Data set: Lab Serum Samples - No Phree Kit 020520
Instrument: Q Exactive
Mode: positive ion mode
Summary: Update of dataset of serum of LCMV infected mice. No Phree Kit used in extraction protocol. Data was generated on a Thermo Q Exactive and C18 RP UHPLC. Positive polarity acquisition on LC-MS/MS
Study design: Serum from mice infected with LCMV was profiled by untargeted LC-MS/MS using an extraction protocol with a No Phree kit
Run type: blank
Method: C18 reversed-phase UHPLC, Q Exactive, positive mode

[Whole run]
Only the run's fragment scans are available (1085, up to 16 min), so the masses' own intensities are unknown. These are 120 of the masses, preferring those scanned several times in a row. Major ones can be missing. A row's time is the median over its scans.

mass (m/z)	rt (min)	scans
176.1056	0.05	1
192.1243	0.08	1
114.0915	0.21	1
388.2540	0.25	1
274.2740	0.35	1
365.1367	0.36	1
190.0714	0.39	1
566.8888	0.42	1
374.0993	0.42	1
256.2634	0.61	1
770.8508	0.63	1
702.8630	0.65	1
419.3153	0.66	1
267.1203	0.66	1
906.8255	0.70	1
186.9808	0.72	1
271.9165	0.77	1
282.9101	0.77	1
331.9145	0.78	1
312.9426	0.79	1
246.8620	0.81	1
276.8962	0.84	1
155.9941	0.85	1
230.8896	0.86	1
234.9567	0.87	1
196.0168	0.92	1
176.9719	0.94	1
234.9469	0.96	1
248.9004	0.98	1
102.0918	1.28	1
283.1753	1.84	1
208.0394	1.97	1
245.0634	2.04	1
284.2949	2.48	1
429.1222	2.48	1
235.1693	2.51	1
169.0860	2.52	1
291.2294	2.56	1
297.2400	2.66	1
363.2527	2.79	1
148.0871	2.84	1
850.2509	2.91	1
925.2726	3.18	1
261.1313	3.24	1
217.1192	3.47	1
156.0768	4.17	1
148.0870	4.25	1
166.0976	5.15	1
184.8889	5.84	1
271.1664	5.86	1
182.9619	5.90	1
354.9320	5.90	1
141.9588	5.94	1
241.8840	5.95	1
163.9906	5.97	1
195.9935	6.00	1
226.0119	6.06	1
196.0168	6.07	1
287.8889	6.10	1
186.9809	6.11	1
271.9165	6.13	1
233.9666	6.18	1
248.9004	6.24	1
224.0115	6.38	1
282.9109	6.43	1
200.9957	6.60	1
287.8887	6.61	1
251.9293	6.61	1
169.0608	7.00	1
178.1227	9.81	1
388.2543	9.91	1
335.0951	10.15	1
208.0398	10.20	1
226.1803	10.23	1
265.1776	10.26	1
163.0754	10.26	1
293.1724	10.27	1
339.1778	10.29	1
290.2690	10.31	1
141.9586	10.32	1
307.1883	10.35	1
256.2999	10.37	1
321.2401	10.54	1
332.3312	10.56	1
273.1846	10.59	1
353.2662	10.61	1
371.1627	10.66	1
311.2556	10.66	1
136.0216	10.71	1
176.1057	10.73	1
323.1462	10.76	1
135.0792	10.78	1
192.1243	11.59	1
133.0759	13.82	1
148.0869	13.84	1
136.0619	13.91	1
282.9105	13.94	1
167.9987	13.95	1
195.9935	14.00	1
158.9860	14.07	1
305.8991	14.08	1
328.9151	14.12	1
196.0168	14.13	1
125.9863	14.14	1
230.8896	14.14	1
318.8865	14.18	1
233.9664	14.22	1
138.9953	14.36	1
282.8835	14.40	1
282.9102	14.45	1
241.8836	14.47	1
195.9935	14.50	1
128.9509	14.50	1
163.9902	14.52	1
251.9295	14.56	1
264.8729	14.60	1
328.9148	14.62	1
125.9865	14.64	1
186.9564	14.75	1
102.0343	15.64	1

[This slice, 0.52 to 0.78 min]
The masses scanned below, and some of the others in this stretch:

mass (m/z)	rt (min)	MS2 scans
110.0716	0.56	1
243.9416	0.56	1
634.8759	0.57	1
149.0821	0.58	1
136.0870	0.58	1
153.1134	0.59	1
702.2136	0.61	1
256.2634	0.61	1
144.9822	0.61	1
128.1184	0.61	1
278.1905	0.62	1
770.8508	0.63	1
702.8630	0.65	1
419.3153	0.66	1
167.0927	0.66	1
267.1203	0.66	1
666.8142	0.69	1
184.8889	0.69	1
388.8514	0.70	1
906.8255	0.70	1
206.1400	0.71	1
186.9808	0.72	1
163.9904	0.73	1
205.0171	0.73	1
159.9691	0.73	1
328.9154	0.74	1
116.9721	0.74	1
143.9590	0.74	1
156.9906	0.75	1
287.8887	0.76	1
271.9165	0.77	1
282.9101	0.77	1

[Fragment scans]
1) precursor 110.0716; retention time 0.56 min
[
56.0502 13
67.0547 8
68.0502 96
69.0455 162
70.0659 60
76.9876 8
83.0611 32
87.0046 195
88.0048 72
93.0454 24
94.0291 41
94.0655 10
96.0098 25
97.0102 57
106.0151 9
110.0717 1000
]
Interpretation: Tentative composition C5H8N3+. May be an in-source fragment.

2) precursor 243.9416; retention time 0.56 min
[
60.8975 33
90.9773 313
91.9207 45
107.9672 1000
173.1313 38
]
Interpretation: Reads as inorganic or metal-containing ion.

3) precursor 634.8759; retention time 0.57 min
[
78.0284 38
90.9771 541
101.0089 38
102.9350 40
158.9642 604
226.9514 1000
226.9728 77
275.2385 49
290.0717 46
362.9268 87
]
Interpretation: Reads as salt cluster ion.

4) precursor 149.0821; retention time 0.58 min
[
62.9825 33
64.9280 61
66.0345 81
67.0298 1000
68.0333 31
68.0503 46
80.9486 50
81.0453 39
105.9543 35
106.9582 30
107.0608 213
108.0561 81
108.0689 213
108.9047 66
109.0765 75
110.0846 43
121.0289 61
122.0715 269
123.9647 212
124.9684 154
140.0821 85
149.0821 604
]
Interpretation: Ion formula C7H9N4+; adduct and structure open.
Annotated peaks:
  m/z 66.0345 C4H4N+ loss of C3H5N3
  m/z 67.0298 C3H3N2+ loss of C4H6N2
  m/z 68.0503 C4H6N+ loss of C3H3N3
  m/z 107.0608 C6H7N2+ loss of CH2N2
  m/z 108.0561 C5H6N3+ loss of C2H3N
  m/z 108.0689 C6H8N2+•
  m/z 109.0765 C6H9N2+ loss of CN2
  m/z 122.0715 C6H8N3+ loss of HCN
  m/z 149.0821 precursor
Ranked candidates for C7H8N4 [M+H]+:
  (2,6-dimethylpyrimidin-4-yl)cyanamide, Cc1cc(NC#N)nc(C)n1: 0.26
  (4,6-Dimethylpyrimidin-2-yl)cyanamide, Cc1cc(C)nc(NC#N)n1: 0.12
  5,7-dimethyl-[1,2,4]triazolo[1,5-a]pyrimidine, Cc1cc(C)n2ncnc2n1: 0.09
  not listed: 0.53

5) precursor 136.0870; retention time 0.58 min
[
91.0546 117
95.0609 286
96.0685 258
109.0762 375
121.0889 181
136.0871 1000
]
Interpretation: Ion formula C7H10N3+; adduct and structure open.
Annotated peaks:
  m/z 95.0609 C5H7N2+ loss of C2H3N
  m/z 109.0762 C6H9N2+ loss of HCN
  m/z 136.0871 precursor

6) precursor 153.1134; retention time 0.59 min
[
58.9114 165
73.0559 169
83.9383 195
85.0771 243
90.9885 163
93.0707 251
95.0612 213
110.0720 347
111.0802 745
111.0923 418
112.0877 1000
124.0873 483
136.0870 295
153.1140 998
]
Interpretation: Ion formula C7H13N4+; adduct and structure open.
Annotated peaks:
  m/z 85.0771 C4H9N2+ loss of C3H4N2
  m/z 95.0612 C5H7N2+ loss of C2H6N2
  m/z 110.0720 C5H8N3+ loss of C2H5N
  m/z 111.0923 C6H11N2+ loss of CH2N2
  m/z 112.0877 C5H10N3+ loss of C2H3N
  m/z 124.0873 C6H10N3+ loss of CH3N
  m/z 136.0870 C7H10N3+ loss of NH3
  m/z 153.1140 precursor

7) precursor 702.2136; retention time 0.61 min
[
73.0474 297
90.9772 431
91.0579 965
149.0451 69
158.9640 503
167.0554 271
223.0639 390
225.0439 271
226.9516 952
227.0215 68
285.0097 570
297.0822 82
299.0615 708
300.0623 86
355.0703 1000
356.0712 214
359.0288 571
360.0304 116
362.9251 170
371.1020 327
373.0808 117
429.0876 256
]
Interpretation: Reads as siloxane background ion.

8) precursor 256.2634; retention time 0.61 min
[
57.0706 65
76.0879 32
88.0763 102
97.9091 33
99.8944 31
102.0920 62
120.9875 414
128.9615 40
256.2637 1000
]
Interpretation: C16H34NO+; most likely C16H33NO as [M+H]+. No structure assigned.

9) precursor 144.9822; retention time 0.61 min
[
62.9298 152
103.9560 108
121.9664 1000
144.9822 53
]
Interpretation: Reads as inorganic or metal-containing ion.

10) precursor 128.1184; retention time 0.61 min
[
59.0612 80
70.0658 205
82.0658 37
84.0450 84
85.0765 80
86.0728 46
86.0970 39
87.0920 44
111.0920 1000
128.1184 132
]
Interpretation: Ion formula C6H14N3+; adduct and structure open.
Annotated peaks:
  m/z 59.0612 C2H7N2+ loss of C4H7N
  m/z 70.0658 C4H8N+ loss of C2H6N2
  m/z 85.0765 C4H9N2+ loss of C2H5N
  m/z 87.0920 C4H11N2+ loss of C2H3N
  m/z 111.0920 C6H11N2+ loss of NH3
  m/z 128.1184 precursor
Ranked candidates for C6H13N3 [M+H]+:
  (2-methyl-1,4,5,6-tetrahydropyrimidin-6-yl)methanamine, CC1=NCCC(CN)N1: 0.06
  3-(3-aminopropylamino)propanenitrile, N#CCCNCCCN: 0.06
  not listed: 0.88

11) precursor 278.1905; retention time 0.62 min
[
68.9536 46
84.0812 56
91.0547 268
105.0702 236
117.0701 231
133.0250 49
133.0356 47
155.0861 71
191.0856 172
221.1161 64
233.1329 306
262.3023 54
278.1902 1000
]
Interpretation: Ion formula C20H24N+; adduct and structure open. Class: Dibenzocycloheptenes.
Annotated peaks:
  m/z 84.0812 C5H10N+
  m/z 91.0547 C7H7+
  m/z 105.0702 C8H9+
  m/z 117.0701 C9H9+
  m/z 155.0861 C12H11+
  m/z 191.0856 C15H11+ loss of C5H13N
  m/z 233.1329 C18H17+ loss of C2H7N
  m/z 278.1902 precursor

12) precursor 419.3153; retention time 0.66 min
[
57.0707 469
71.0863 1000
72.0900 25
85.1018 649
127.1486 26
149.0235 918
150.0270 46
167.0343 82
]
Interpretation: C26H43O4+; most likely C26H42O4 as [M+H]+. No structure assigned. Class: Benzene and substituted derivatives.
Annotated peaks:
  m/z 57.0707 C4H9+
  m/z 71.0863 C5H11+
  m/z 85.1018 C6H13+
  m/z 149.0235 C8H5O3+
  m/z 167.0343 C8H7O4+

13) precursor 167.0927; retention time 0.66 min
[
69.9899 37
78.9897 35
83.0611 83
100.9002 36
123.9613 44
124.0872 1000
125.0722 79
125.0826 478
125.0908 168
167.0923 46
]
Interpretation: C7H11N4O+; most likely C7H10N4O as [M+H]+. No structure assigned.
Annotated peaks:
  m/z 83.0611 C4H7N2+ loss of C3H4N2O
  m/z 124.0872 C6H10N3+ loss of HNCO
  m/z 125.0722 C6H9N2O+ loss of CH2N2
  m/z 125.0826 C5H9N4+ loss of C2H2O
  m/z 167.0923 precursor
Ranked candidates for C7H10N4O [M+H]+:
  N-(2-amino-6-methylpyrimidin-4-yl)acetamide, CC(=O)Nc1cc(C)nc(N)n1: 0.06
  CC(=O)Nc1nnc(C)c(C)n1 (in silico): 0.05
  not listed: 0.89

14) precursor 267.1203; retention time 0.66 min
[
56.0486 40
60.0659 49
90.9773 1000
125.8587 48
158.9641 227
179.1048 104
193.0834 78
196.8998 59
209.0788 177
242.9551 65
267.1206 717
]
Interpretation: Tentative composition C12H20NaO5+. The call may need more than this one scan. Some main peaks are unassigned, so the spectrum may be mixed.

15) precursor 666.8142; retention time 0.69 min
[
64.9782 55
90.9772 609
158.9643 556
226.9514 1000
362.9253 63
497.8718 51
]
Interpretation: Reads as inorganic or metal-containing ion.

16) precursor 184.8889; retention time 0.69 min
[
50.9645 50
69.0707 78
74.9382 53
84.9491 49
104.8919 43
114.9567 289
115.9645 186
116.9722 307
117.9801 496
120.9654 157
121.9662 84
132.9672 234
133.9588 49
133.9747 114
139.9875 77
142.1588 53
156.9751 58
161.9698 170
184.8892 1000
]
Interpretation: Reads as inorganic or metal-containing ion.

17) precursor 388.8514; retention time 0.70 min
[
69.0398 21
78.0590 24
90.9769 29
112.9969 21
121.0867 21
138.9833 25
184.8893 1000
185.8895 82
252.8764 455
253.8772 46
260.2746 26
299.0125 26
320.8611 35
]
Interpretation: Reads as inorganic or metal-containing ion.

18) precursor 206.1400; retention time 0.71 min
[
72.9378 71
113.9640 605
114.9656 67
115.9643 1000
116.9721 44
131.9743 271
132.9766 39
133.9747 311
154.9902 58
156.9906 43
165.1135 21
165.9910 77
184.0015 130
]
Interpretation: Tentative composition C10H16N5+. The call may need more than this one scan. Some main peaks are unassigned, so the spectrum may be mixed.

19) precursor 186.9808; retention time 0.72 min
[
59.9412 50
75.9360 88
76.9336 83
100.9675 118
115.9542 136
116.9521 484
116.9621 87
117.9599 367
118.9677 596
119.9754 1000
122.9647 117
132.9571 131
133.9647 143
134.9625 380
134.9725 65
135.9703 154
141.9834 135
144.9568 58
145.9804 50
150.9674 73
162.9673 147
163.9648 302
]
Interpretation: Reads as inorganic or metal-containing ion.

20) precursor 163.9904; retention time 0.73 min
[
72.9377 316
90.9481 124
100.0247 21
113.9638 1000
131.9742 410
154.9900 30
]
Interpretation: Reads as inorganic or metal-containing ion.

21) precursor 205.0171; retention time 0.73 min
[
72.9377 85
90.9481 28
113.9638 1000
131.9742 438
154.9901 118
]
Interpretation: Reads as inorganic or metal-containing ion.

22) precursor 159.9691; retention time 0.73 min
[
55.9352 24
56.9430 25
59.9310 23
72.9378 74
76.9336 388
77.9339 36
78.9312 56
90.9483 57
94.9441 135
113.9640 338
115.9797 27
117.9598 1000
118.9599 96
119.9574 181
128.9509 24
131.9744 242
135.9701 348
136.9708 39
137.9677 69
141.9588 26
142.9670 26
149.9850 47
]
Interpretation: Reads as inorganic or metal-containing ion.

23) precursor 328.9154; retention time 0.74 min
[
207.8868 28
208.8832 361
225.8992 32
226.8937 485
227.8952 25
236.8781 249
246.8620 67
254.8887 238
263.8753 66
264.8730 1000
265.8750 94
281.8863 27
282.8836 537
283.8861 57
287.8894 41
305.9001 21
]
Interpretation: Reads as inorganic or metal-containing ion.

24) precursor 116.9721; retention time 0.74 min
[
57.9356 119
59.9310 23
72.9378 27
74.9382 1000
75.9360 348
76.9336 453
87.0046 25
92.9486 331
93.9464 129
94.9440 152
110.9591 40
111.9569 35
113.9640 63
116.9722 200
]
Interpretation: Reads as inorganic or metal-containing ion.

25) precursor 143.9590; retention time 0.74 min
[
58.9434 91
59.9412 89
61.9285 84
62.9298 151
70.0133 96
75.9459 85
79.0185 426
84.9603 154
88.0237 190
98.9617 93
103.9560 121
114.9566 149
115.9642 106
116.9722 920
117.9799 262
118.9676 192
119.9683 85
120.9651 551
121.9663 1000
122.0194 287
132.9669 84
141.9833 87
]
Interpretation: Reads as inorganic or metal-containing ion.

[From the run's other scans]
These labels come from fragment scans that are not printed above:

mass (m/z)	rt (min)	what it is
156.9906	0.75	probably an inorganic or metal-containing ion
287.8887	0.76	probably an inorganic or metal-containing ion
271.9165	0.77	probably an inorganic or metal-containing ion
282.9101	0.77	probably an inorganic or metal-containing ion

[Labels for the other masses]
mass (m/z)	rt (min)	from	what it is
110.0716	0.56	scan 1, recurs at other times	tentatively C5H8N3+ (perhaps background, or a peak's tail)
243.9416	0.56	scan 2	probably an inorganic or metal-containing ion
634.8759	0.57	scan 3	probably a salt cluster ion
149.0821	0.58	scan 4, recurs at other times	C7H9N4+ (perhaps background, or a peak's tail)
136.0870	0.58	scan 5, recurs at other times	C7H10N3+ (perhaps background, or a peak's tail)
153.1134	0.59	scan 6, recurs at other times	C7H13N4+ (perhaps background, or a peak's tail)
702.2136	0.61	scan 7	probably a siloxane background ion
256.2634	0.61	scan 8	probably C16H33NO [M+H]+
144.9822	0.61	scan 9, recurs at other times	probably an inorganic or metal-containing ion (perhaps background, or a peak's tail)
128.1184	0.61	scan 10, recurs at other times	C6H14N3+ (perhaps background, or a peak's tail)
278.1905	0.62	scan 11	C20H24N+
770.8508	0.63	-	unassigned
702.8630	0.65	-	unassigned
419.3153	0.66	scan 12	probably C26H42O4 [M+H]+
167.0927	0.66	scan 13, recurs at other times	probably C7H10N4O [M+H]+ (perhaps background, or a peak's tail)
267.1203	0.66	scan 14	tentatively C12H20NaO5+ (the spectrum may be mixed)
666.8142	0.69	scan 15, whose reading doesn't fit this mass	unassigned
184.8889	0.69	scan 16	probably an inorganic or metal-containing ion
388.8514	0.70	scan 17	probably an inorganic or metal-containing ion
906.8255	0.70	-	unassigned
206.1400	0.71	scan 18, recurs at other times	tentatively C10H16N5+ (the spectrum may be mixed) (perhaps background, or a peak's tail)
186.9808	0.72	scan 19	probably an inorganic or metal-containing ion
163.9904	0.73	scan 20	probably an inorganic or metal-containing ion
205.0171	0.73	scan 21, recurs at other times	probably an inorganic or metal-containing ion (perhaps background, or a peak's tail)
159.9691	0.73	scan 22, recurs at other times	probably an inorganic or metal-containing ion (perhaps background, or a peak's tail)
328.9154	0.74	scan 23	probably an inorganic or metal-containing ion
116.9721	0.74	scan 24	probably an inorganic or metal-containing ion
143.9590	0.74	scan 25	probably an inorganic or metal-containing ion